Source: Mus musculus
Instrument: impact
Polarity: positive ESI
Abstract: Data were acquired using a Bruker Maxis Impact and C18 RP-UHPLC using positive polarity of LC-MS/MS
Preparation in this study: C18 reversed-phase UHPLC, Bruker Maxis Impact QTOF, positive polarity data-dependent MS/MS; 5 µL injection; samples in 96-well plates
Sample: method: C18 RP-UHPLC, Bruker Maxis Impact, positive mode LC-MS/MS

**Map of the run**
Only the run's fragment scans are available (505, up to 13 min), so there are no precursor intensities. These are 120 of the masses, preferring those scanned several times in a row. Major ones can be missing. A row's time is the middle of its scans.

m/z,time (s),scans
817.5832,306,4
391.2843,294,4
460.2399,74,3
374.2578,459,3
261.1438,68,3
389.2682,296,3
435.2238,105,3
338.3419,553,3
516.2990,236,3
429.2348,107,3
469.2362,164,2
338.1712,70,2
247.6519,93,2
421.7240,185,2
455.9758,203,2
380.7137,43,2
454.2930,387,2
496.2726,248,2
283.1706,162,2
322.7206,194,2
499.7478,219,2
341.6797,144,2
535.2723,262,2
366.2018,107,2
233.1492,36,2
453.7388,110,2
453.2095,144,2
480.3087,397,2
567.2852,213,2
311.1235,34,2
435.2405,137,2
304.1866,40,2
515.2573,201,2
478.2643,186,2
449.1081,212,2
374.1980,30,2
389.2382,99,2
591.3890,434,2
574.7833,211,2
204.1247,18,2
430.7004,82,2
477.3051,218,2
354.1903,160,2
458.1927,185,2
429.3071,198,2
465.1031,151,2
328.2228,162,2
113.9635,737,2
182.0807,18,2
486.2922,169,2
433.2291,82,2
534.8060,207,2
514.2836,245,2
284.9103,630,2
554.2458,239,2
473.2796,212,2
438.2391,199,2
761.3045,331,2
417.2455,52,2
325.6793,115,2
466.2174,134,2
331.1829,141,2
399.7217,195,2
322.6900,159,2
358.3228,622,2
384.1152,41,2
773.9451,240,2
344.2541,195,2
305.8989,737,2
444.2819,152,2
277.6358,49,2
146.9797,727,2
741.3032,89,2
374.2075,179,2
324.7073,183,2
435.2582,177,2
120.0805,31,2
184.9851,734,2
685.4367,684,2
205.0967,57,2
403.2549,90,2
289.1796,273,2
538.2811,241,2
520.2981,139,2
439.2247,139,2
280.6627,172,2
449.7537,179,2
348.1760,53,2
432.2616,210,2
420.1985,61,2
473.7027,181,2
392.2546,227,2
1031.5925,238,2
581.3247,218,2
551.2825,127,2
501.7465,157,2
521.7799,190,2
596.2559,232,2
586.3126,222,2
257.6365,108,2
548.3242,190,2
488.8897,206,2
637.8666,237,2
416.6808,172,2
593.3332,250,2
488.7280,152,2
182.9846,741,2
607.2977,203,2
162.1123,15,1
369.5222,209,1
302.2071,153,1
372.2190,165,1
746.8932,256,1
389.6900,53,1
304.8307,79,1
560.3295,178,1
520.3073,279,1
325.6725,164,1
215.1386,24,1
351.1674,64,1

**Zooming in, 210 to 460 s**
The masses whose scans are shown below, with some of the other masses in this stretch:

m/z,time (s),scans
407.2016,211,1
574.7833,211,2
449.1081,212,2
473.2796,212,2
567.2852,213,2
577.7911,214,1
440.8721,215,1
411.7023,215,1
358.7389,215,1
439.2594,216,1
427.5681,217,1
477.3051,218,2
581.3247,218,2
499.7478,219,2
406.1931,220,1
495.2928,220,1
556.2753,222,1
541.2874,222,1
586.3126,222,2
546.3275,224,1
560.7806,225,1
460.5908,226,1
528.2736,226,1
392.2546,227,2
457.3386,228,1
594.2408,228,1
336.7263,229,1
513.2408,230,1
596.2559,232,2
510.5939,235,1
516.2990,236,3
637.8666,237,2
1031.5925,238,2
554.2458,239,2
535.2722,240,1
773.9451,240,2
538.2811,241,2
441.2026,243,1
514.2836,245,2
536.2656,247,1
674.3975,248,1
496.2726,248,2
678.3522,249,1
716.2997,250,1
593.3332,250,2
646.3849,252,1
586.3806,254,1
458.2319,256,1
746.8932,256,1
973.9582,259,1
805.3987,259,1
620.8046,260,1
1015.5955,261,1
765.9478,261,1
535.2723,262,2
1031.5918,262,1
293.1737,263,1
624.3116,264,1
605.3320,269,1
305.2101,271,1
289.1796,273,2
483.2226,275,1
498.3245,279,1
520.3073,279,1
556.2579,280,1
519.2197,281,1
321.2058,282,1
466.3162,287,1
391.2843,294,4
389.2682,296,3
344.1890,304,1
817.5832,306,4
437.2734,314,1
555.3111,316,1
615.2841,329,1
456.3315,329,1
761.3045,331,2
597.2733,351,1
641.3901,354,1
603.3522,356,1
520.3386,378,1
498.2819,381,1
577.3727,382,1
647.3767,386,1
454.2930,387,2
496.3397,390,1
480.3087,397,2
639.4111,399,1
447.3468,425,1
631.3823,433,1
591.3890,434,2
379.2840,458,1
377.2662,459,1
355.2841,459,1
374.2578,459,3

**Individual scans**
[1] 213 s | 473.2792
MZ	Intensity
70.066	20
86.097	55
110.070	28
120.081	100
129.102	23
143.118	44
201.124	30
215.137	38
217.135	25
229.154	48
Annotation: C22H41N4O5S+; most likely C22H40N4O5S as [M+H]+. No structure assigned. A better scan would help confirm this. (p = 0.81).
Fragment ions: 86.097: C5H12N+; 110.070: C5H8N3+; 143.118: C7H15N2O+; 217.135: C10H21N2OS+; 229.154: C11H21N2O3+

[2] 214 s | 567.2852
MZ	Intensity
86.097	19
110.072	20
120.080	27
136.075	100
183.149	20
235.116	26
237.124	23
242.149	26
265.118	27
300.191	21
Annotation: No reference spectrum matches. No confident formula. By mass alone: 136.075 C8H10NO+. Possible markers: 136.075 (tyrosine immonium).

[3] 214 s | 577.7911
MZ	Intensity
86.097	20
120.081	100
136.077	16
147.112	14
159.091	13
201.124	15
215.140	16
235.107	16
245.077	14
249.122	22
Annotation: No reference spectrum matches. No confident formula. By mass alone: 147.112 C6H15N2O2+, 86.097 C5H12N+. Possible markers: 86.097 (leucine or isoleucine immonium).

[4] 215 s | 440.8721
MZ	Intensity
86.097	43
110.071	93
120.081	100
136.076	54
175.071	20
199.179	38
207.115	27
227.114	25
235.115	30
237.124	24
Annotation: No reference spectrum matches. No confident formula. By mass alone: 136.076 C8H10NO+, 110.071 C5H8N3+, 86.097 C5H12N+. Possible markers: 136.076 (tyrosine immonium), 110.071 (histidine immonium), 86.097 (leucine or isoleucine immonium).

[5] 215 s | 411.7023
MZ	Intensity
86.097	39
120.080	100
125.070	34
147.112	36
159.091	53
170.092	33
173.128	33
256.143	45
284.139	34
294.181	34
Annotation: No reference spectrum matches. No confident formula. By mass alone: 173.128 C8H17N2O2+, 170.092 C7H12N3O2+, 159.091 C10H11N2+, 147.112 C6H15N2O2+, 125.070 C6H9N2O+. Possible markers: 159.091 (tryptophan immonium).

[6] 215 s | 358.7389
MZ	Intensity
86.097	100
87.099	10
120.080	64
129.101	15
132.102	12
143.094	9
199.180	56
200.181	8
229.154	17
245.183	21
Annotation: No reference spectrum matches. No confident formula. By mass alone: 132.102 C6H14NO2+, 86.097 C5H12N+. Possible markers: 86.097 (leucine or isoleucine immonium).

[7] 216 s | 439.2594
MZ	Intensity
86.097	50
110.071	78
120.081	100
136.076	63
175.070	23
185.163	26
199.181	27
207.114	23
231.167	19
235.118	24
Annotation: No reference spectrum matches. No confident formula. By mass alone: 136.076 C8H10NO+, 110.071 C5H8N3+. Possible markers: 136.076 (tyrosine immonium), 110.071 (histidine immonium).

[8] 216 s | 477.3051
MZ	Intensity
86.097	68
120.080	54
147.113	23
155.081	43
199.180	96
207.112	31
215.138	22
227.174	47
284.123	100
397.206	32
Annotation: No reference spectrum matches. No confident formula. By mass alone: 155.081 C7H11N2O2+, 86.097 C5H12N+. Possible markers: 86.097 (leucine or isoleucine immonium).

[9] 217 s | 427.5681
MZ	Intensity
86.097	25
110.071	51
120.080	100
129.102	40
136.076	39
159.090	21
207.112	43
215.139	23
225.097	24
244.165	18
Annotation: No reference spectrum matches. No confident formula. By mass alone: 136.076 C8H10NO+, 110.071 C5H8N3+, 86.097 C5H12N+. Possible markers: 136.076 (tyrosine immonium), 110.071 (histidine immonium), 86.097 (leucine or isoleucine immonium).

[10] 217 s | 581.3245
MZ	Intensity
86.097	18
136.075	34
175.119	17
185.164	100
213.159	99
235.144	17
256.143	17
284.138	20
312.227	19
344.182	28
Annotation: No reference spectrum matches. No confident formula. By mass alone: 136.075 C8H10NO+, 86.097 C5H12N+. Possible markers: 136.075 (tyrosine immonium), 86.097 (leucine or isoleucine immonium).

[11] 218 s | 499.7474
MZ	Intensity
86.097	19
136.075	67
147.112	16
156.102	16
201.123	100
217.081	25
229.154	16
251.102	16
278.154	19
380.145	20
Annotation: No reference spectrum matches. No confident formula. By mass alone: 156.102 C8H14NO2+, 147.112 C6H15N2O2+, 136.075 C8H10NO+, 86.097 C5H12N+. Possible markers: 136.075 (tyrosine immonium), 86.097 (leucine or isoleucine immonium).

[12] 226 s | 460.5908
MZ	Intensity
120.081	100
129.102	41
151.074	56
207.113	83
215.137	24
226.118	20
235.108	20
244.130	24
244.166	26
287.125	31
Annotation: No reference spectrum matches. No confident formula.

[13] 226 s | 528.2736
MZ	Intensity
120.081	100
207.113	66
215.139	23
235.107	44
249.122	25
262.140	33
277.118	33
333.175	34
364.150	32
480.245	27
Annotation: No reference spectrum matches. No confident formula.

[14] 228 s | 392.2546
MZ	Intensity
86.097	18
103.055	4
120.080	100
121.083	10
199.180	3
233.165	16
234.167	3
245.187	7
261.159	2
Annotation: Tentatively Phe-Leu-Ile, CCC(C)C(NC(=O)C(CC(C)C)NC(=O)C(N)Cc1ccccc1)C(=O)O or a related isomer (C21H33N3O4, [M+H]+). (p = 0.53). Likely class: Polypeptides.
Fragment ions: 86.097: C5H12N+; 233.165: C14H21N2O+

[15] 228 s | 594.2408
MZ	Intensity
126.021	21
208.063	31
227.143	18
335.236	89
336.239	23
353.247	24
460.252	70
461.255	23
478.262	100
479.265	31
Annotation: C26H44NO10S2+; most likely C26H43NO10S2 as [M+H]+. No structure assigned. (p = 0.86). Likely class: Steroids and steroid derivatives.
Fragment ions: 126.021: C2H8NO3S+; 208.063: C7H14NO4S+; 227.143: C16H19O+; 335.236: C24H31O+; 353.247: C24H33O2+; 460.252: C22H38NO9+; 478.262: C22H40NO10+
Chance of each structure for C26H43NO10S2 [M+H]+: 0.04 CC(CCC(=O)NCCS(=O)(=O)O)C1CCC2C3C(=O)CC4CC(OS(=O)(=O)O)CCC4(C)C3CC(O)C12C (in silico); 0.03 CC(CCC(=O)NCCS(=O)(=O)O)C1CCC2C3C(OS(=O)(=O)O)CC4CC(=O)CCC4(C)C3CC(O)C12C (in silico); 0.03 CC(CCC(=O)NCCS(=O)(=O)O)C1CCC2C3C(O)CC4CC(=O)CCC4(C)C3CC(OS(=O)(=O)O)C12C (in silico); 0.90 none of these

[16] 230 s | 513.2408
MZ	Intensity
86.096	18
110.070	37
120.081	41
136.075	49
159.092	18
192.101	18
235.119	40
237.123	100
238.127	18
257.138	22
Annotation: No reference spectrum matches. No confident formula. By mass alone: 159.092 C10H11N2+, 110.070 C5H8N3+, 86.096 C5H12N+. Possible markers: 159.092 (tryptophan immonium), 110.070 (histidine immonium), 86.096 (leucine or isoleucine immonium).

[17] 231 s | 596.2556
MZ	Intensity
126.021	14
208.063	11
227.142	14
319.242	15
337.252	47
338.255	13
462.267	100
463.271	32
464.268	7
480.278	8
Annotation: Tentatively 3-Sulfocholyltaurine, CC(CCC(=O)NCCS(=O)(=O)O)C1CCC2C3C(O)CC4CC(OS(=O)(=O)O)CCC4(C)C3CC(O)C12C or a related isomer (C26H45NO10S2, [M+H]+). (p = 0.53). Likely class: Steroids and steroid derivatives.
Fragment ions: 126.021: C2H8NO3S+; 208.063: C7H14NO4S+; 227.142: C16H19O+; 319.242: C24H31+; 337.252: C24H33O+; 462.267: C22H40NO9+; 464.268: C22H42NO7S+; 480.278: C22H42NO10+
Chance of each structure for C26H45NO10S2 [M+H]+: 0.40 3-Sulfocholyltaurine, CC(CCC(=O)NCCS(=O)(=O)O)C1CCC2C3C(O)CC4CC(OS(=O)(=O)O)CCC4(C)C3CC(O)C12C; 0.13 CC(CCC(=O)NCCS(=O)(=O)O)C1CCC2C3C(OS(=O)(=O)O)CC4CC(O)CCC4(C)C3CC(O)C12C; 0.06 CC(CCC(=O)NCCS(=O)(=O)O)C1CCC2C3C(OS(=O)(=O)O)C(O)C4CC(O)CCC4(C)C3CCC12C; 0.41 none of these

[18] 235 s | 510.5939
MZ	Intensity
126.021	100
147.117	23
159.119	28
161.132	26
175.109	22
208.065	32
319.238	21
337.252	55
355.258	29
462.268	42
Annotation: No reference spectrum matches. No confident formula. By mass alone: 161.132 C12H17+, 147.117 C11H15+.

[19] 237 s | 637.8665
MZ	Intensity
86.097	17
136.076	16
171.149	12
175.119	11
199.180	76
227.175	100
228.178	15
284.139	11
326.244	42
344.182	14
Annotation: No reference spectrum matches. No confident formula. By mass alone: 171.149 C9H19N2O+, 136.076 C8H10NO+. Possible markers: 136.076 (tyrosine immonium).

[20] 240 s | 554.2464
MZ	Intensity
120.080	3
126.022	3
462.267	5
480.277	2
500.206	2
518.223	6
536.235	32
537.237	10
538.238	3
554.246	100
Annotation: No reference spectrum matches. No confident formula. Losses from the precursor: H2O to 536.235, 2 H2O to 518.223.

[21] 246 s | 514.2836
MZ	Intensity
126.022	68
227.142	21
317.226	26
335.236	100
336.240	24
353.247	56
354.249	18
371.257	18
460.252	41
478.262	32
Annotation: Likely 7-oxo-taurodeoxycholate, CC(CCC(=O)NCCS(=O)(=O)O)C1CCC2C3C(=O)CC4CC(O)CCC4(C)C3CC(O)C12C (C26H43NO7S, [M+H]+). (p = 0.70). Likely class: Steroids and steroid derivatives.
Fragment ions: 126.022: C2H8NO3S+; 227.142: C16H19O+; 317.226: C24H29+; 335.236: C24H31O+; 353.247: C24H33O2+; 371.257: C24H35O3+; 460.252: C26H38NO4S+; 478.262: C26H40NO5S+
Chance of each structure for C26H43NO7S [M+H]+: 0.70 7-oxo-taurodeoxycholate, CC(CCC(=O)NCCS(=O)(=O)O)C1CCC2C3C(=O)CC4CC(O)CCC4(C)C3CC(O)C12C; 0.30 none of these

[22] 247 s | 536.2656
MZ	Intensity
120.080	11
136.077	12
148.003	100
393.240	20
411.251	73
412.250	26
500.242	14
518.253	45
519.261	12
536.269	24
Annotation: Appears at about the same time as scan 21, and the two masses fit one molecule, C26H43NO7S, as [M+H]+ there and [M+Na]+ here. Without that clue: Tentatively CC(CCC(=O)NCCS(=O)(=O)O)C1CCC2C3C(O)CC4CC(O)CCC4(C)C3CC(=O)C12C or a related isomer (C26H43NO7S, [M+Na]+). (p = 0.60). Likely class: Steroids and steroid derivatives.
Fragment ions: 411.251: C24H36NaO4+; 412.250: C22H38NO4S+; 518.253: C26H41NNaO6S+; 519.261: C26H42NNaO6S+•; 536.269: C26H43NNaO7S+ (precursor)

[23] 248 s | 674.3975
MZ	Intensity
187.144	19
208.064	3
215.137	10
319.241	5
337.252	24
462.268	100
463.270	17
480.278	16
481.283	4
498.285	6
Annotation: Tentative composition C31H56N5O11+. This spectrum alone may not be enough to confirm it. (p = 0.62).
Fragment ions: 187.144: C9H19N2O2+; 319.241: C24H31+; 337.252: C24H33O+; 462.268: C22H40NO9+; 480.278: C22H42NO10+; 498.285: C29H40NO6+

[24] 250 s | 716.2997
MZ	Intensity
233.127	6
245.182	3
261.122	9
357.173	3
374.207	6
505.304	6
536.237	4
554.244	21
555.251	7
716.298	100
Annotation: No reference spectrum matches. No confident formula. Losses from the precursor: C6H10O5 to 554.244.

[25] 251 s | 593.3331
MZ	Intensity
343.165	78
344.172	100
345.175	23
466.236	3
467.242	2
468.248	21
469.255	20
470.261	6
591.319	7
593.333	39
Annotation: C33H45N4O6+; most likely C33H44N4O6 as [M+H]+. No structure assigned. (p = 0.88). Likely class: Tetrapyrroles and derivatives.
Fragment ions: 343.165: C19H23N2O4+; 344.172: C19H24N2O4+•; 468.248: C26H34N3O5+; 469.255: C26H35N3O5+•; 593.333: C33H45N4O6+ (precursor)
Chance of each structure for C33H44N4O6 [M+H]+: 0.12 CCC1=C(C)C(=O)NC1CC1=NC(=Cc2[nH]c(CC3NC(=O)C(CC)C3C)c(C)c2CCC(=O)O)C(CCC(=O)O)=C1C (in silico); 0.04 CCC=C(C)C(Cc1[nH]c(C=C2N=C(CC3NC(=O)C(C)=C3CC)C(C)=C2CCC(=O)O)c(CCC(=O)O)c1C)NC=O; 0.84 none of these

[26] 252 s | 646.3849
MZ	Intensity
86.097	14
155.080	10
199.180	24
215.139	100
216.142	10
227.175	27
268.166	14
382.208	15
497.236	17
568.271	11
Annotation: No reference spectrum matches. No confident formula. By mass alone: 86.097 C5H12N+.

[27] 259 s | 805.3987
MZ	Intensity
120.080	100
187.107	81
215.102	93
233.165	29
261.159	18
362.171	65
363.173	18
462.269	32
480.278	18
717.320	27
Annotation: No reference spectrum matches. No confident formula.

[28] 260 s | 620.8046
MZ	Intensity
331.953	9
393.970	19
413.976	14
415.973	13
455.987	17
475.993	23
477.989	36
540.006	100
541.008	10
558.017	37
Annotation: Likely inorganic or metal-containing ion. (p = 0.80)

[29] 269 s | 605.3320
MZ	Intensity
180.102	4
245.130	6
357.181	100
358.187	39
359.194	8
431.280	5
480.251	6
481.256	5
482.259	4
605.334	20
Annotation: C34H45N4O6+; most likely C34H44N4O6 as [M+H]+. No structure assigned. (p = 0.76).
Fragment ions: 357.181: C20H25N2O4+; 480.251: C32H34NO3+; 481.256: C29H37O6+; 605.334: C34H45N4O6+ (precursor)
Chance of each structure for C34H44N4O6 [M+H]+: 0.14 C=CC1=C(C)C(Cc2[nH]c(CC3N=C(CC4NC(=O)C(C)C4=CC)C(C)=C3CCC(=O)O)c(CCC(=O)OC)c2C)NC1=O; 0.86 none of these

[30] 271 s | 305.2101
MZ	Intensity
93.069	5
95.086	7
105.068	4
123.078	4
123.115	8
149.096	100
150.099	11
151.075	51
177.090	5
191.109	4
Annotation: C19H29O3+; most likely C19H28O3 as [M+H]+. No structure assigned. (p = 0.87).
Fragment ions: 93.069: C7H9+; 149.096: C10H13O+; 151.075: C9H11O2+; 177.090: C11H13O2+

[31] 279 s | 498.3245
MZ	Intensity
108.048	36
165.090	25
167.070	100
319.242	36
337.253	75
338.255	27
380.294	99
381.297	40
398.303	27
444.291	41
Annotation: Tentatively CC(CCC(=O)NCCS(C)=O)C1CCC2C3C(O)CC4CC(O)CCC4(C)C3CC(O)C12C (C27H47NO5S, [M+H]+). (p = 0.54).
Fragment ions: 108.048: C3H10NOS+; 165.090: C10H13O2+; 167.070: C9H11O3+; 319.242: C24H31+; 337.253: C24H33O+; 380.294: C26H38NO+; 398.303: C26H40NO2+; 444.291: C27H42NO2S+
Chance of each structure for C27H47NO5S [M+H]+: 0.54 CC(CCC(=O)NCCS(C)=O)C1CCC2C3C(O)CC4CC(O)CCC4(C)C3CC(O)C12C; 0.46 none of these

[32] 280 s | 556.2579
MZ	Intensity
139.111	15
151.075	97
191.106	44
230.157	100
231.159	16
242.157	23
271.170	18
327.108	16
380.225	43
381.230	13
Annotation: C27H42NO9S+; most likely C27H41NO9S as [M+H]+. No structure assigned. (p = 0.89).
Fragment ions: 139.111: C9H15O+; 151.075: C9H11O2+; 191.106: C12H15O2+; 230.157: C12H24NOS+; 242.157: C13H24NOS+; 380.225: C21H34NO3S+
Chance of each structure for C27H41NO9S [M+H]+: 0.17 CSCCNC(=O)C(C)CCCC1(C)CCc2cc(OC3OC(C(=O)O)C(O)C(O)C3O)c(C)c(C)c2O1 (in silico); 0.83 none of these

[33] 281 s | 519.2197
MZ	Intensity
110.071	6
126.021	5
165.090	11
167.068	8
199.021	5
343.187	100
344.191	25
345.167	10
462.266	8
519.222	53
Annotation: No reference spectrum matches. No confident formula. Losses from the precursor: C6H8O6 to 343.187. By mass alone: 110.071 C5H8N3+.

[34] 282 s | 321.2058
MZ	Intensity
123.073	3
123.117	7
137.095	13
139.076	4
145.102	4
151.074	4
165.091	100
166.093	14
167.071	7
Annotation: Tentatively 5'-Carboxy-alpha-chromanol, Cc1c(C)c2c(c(C)c1O)CCC(C)(CCCC(C)C(=O)O)O2 (C19H28O4, [M+H]+). (p = 0.62).
Fragment ions: 123.117: C9H15+; 137.095: C9H13O+; 165.091: C10H13O2+
Chance of each structure for C19H28O4 [M+H]+: 0.62 5'-Carboxy-alpha-chromanol, Cc1c(C)c2c(c(C)c1O)CCC(C)(CCCC(C)C(=O)O)O2; 0.05 Cc1c(C)c2c(c(C)c1O)CCC(C)(CCC(=O)OC(C)C)O2; 0.33 none of these

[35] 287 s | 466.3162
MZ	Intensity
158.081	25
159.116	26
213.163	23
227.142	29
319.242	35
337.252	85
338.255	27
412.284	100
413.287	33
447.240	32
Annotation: Likely glycocholic acid, CC(CCC(=O)NCC(=O)O)C1CCC2C3C(O)CC4CC(O)CCC4(C)C3CC(O)C12C (C26H43NO6, [M+H]+). (p = 0.87).
Fragment ions: 158.081: C7H12NO3+ from *C(C)CCC(=O)NCC(=O)O; 159.116: C12H15+; 213.163: C16H21+; 227.142: C16H19O+; 319.242: C24H31+; 337.252: C24H33O+; 412.284: C26H38NO3+
Chance of each structure for C26H43NO6 [M+H]+: 0.87 glycocholic acid, CC(CCC(=O)NCC(=O)O)C1CCC2C3C(O)CC4CC(O)CCC4(C)C3CC(O)C12C; 0.13 none of these

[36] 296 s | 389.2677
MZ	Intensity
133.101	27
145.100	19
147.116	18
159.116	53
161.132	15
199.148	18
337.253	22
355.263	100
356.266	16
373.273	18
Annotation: Composition C24H37O4+; not identified further. (p = 0.99). Likely class: Steroids and steroid derivatives.
Fragment ions: 133.101: C10H13+; 145.100: C11H13+; 147.116: C11H15+; 159.116: C12H15+; 161.132: C12H17+; 199.148: C15H19+

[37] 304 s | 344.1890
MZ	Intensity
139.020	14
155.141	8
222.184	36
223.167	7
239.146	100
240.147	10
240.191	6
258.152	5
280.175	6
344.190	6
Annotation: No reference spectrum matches. Ranked ion formulas (unconfirmed): C17H30NO4S+, score 0.44.

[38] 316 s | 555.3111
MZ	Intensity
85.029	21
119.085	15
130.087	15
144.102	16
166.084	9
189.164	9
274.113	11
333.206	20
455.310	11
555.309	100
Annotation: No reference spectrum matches. No confident formula. By mass alone: 144.102 C7H14NO2+, 119.085 C9H11+.

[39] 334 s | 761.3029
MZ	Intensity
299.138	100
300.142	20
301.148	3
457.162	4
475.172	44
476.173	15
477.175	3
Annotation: Tentatively Bilirubin glucuronide, C=CC1=C(C)C(=Cc2[nH]c(Cc3[nH]c(C=C4NC(=O)C(C)=C4C=C)c(C)c3CCC(=O)O)c(CCC(=O)OC3OC(C(=O)O)C(O)C(O)C3O)c2C)NC1=O or a related isomer (C39H44N4O12, [M+H]+). (p = 0.53). Likely class: Tetrapyrroles and derivatives.
Fragment ions: 299.138: C17H19N2O3+; 475.172: C23H27N2O9+
Chance of each structure for C39H44N4O12 [M+H]+: 0.23 Bilirubin glucuronide, C=CC1=C(C)C(=Cc2[nH]c(Cc3[nH]c(C=C4NC(=O)C(C)=C4C=C)c(C)c3CCC(=O)O)c(CCC(=O)OC3OC(C(=O)O)C(O)C(O)C3O)c2C)NC1=O; 0.21 mono(glucosyluronic acid)bilirubin, C=CC1=C(C)C(=Cc2[nH]c(Cc3[nH]c(C=C4NC(=O)C(C)=C4C=C)c(C)c3CCC(=O)OC3OC(C(=O)O)C(O)C(O)C3O)c(CCC(=O)O)c2C)NC1=O; 0.03 C=CC1=C(C)C(=Cc2[nH]c(Cc3[nH]c(C=C4NC(=O)C(C)=C4C=C)c(C)c3CCC(=O)O)c(CCC(=O)OC3C(O)C(O)OC(C(=O)O)C3O)c2C)NC1=O; 0.03 C=CC1=C(C)C(=Cc2[nH]c(Cc3[nH]c(C=C4NC(=O)C(C)=C4C=C)c(C)c3CCC(=O)O)c(CCC(=O)OC3C(O)OC(C(=O)O)C(O)C3O)c2C)NC1=O; 0.50 none of these

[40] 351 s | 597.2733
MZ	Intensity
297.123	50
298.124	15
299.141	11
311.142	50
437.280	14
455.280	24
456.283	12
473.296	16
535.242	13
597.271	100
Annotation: Tentative composition C34H37N4O6+. A better scan would help confirm this. (p = 0.68).
Fragment ions: 297.123: C17H17N2O3+; 299.141: C20H17N3+•; 311.142: C23H19O+; 437.280: C30H35N3+•; 597.271: C34H37N4O6+ (precursor)

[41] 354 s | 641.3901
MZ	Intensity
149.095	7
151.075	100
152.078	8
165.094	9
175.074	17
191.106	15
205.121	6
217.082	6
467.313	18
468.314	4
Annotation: C34H57O11+; most likely C34H56O11 as [M+H]+. No structure assigned. A better scan would help confirm this. (p = 0.76).
Fragment ions: 149.095: C10H13O+; 151.075: C9H11O2+; 175.074: C11H11O2+; 191.106: C12H15O2+; 205.121: C13H17O2+

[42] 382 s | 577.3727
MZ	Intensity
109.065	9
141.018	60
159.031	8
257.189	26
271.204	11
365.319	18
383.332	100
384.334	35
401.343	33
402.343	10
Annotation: C33H53O8+; most likely C33H52O8 as [M+H]+. No structure assigned.

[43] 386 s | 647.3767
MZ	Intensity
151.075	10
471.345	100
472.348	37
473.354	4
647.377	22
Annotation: C34H56NaO10+; most likely C34H56O10 as [M+Na]+. No structure assigned. (p = 0.87).
Fragment ions: 151.075: C9H11O2+; 647.377: C34H56NaO10+ (precursor)

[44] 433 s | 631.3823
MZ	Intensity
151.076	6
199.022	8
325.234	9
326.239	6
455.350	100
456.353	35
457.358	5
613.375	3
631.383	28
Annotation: C34H56NaO9+; most likely C34H56O9 as [M+Na]+. No structure assigned. (p = 0.84).
Fragment ions: 151.076: C9H11O2+; 325.234: C17H34NaO4+; 631.383: C34H56NaO9+ (precursor)

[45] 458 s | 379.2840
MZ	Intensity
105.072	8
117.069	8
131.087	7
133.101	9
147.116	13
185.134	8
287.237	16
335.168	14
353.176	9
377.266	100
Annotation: Composition C23H39O4+; not identified further.

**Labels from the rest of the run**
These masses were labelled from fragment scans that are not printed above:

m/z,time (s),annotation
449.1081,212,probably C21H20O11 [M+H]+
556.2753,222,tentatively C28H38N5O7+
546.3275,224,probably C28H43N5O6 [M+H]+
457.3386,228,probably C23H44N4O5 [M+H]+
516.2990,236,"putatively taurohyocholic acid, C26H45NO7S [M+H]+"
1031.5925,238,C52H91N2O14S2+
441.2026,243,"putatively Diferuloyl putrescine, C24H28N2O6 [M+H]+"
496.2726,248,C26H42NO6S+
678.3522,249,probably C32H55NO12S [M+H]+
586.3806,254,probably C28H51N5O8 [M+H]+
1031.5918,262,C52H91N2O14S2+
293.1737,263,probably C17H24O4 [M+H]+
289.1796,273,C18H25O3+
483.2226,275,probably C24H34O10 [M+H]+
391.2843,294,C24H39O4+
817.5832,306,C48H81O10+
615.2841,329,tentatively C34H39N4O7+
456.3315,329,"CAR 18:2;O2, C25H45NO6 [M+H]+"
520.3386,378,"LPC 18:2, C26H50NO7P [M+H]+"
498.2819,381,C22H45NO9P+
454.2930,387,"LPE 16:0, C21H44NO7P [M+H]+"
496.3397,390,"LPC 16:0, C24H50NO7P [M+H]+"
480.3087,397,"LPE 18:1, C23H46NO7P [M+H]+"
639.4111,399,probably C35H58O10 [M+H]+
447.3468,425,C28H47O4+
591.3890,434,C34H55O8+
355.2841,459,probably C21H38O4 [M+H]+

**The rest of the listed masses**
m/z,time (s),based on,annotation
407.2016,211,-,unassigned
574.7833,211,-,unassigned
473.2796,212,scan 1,probably C22H40N4O5S [M+H]+
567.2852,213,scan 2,unassigned
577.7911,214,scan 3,unassigned
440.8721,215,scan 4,unassigned
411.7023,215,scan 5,unassigned
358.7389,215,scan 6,unassigned
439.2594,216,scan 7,unassigned
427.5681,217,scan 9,unassigned
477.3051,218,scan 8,unassigned
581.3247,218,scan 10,unassigned
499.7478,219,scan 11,unassigned
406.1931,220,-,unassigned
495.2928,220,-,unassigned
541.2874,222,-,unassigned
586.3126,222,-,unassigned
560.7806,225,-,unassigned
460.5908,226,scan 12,unassigned
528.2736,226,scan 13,unassigned
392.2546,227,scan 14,"tentatively Phe-Leu-Ile or an isomer, C21H33N3O4 [M+H]+"
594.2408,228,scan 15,probably C26H43NO10S2 [M+H]+
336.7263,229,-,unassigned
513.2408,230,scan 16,unassigned
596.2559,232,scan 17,"tentatively 3-Sulfocholyltaurine or an isomer, C26H45NO10S2 [M+H]+"
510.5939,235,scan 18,unassigned
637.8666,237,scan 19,unassigned
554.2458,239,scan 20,unassigned
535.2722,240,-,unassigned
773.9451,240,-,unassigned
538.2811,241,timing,probably [M+Na]+ of the molecule that gives 516.2990 (putatively taurohyocholic acid)
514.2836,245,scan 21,"likely 7-oxo-taurodeoxycholate, C26H43NO7S [M+H]+"
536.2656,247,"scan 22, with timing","tentatively CC(CCC(=O)NCCS(=O)(=O)O)C1CCC2C3C(O)CC4CC(O)CCC4(C)C3CC(=O)C12C or an isomer, C26H43NO7S [M+Na]+, though it may just be [M+Na]+ of the molecule that gives 514.2836 (likely 7-oxo-taurodeoxycholate)"
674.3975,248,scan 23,tentatively C31H56N5O11+
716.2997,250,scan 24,unassigned
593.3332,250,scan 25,probably C33H44N4O6 [M+H]+
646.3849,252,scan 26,unassigned
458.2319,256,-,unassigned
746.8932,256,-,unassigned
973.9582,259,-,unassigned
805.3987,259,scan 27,unassigned
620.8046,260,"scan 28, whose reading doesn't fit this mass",unassigned
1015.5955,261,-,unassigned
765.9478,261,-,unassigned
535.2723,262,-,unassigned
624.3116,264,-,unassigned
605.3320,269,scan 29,probably C34H44N4O6 [M+H]+
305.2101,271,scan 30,probably C19H28O3 [M+H]+
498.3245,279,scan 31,"tentatively CC(CCC(=O)NCCS(C)=O)C1CCC2C3C(O)CC4CC(O)CCC4(C)C3CC(O)C12C, C27H47NO5S [M+H]+"
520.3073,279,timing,probably [M+Na]+ of the molecule that gives 498.3245 (C27H47NO5S)
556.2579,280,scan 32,probably C27H41NO9S [M+H]+
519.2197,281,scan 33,unassigned
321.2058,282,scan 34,"tentatively 5'-Carboxy-alpha-chromanol, C19H28O4 [M+H]+"
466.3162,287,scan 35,"likely glycocholic acid, C26H43NO6 [M+H]+"
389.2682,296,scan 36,C24H37O4+
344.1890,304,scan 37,unassigned
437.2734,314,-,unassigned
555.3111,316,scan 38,unassigned
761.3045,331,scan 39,"tentatively Bilirubin glucuronide or an isomer, C39H44N4O12 [M+H]+"
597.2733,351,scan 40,tentatively C34H37N4O6+
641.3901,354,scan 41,probably C34H56O11 [M+H]+
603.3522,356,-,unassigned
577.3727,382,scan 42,probably C33H52O8 [M+H]+
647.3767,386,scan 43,probably C34H56O10 [M+Na]+
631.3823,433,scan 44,probably C34H56O9 [M+Na]+
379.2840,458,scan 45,probably C23H39O4+
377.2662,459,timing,probably [M+Na]+ of the molecule that gives 355.2841 (C21H38O4)
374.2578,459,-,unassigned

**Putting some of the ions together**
- At 236 s, 2 masses probably come from one molecule, putatively taurohyocholic acid (C26H45NO7S): 516.2990 [M+H]+ and 538.2811 [M+Na]+.
- At 279 s, 2 masses probably come from one molecule, tentatively CC(CCC(=O)NCCS(C)=O)C1CCC2C3C(O)CC4CC(O)CCC4(C)C3CC(O)C12C (C27H47NO5S): 498.3245 [M+H]+ and 520.3073 [M+Na]+.
- At 459 s, 2 masses probably come from one molecule, C21H38O4: 355.2841 [M+H]+ and 377.2662 [M+Na]+.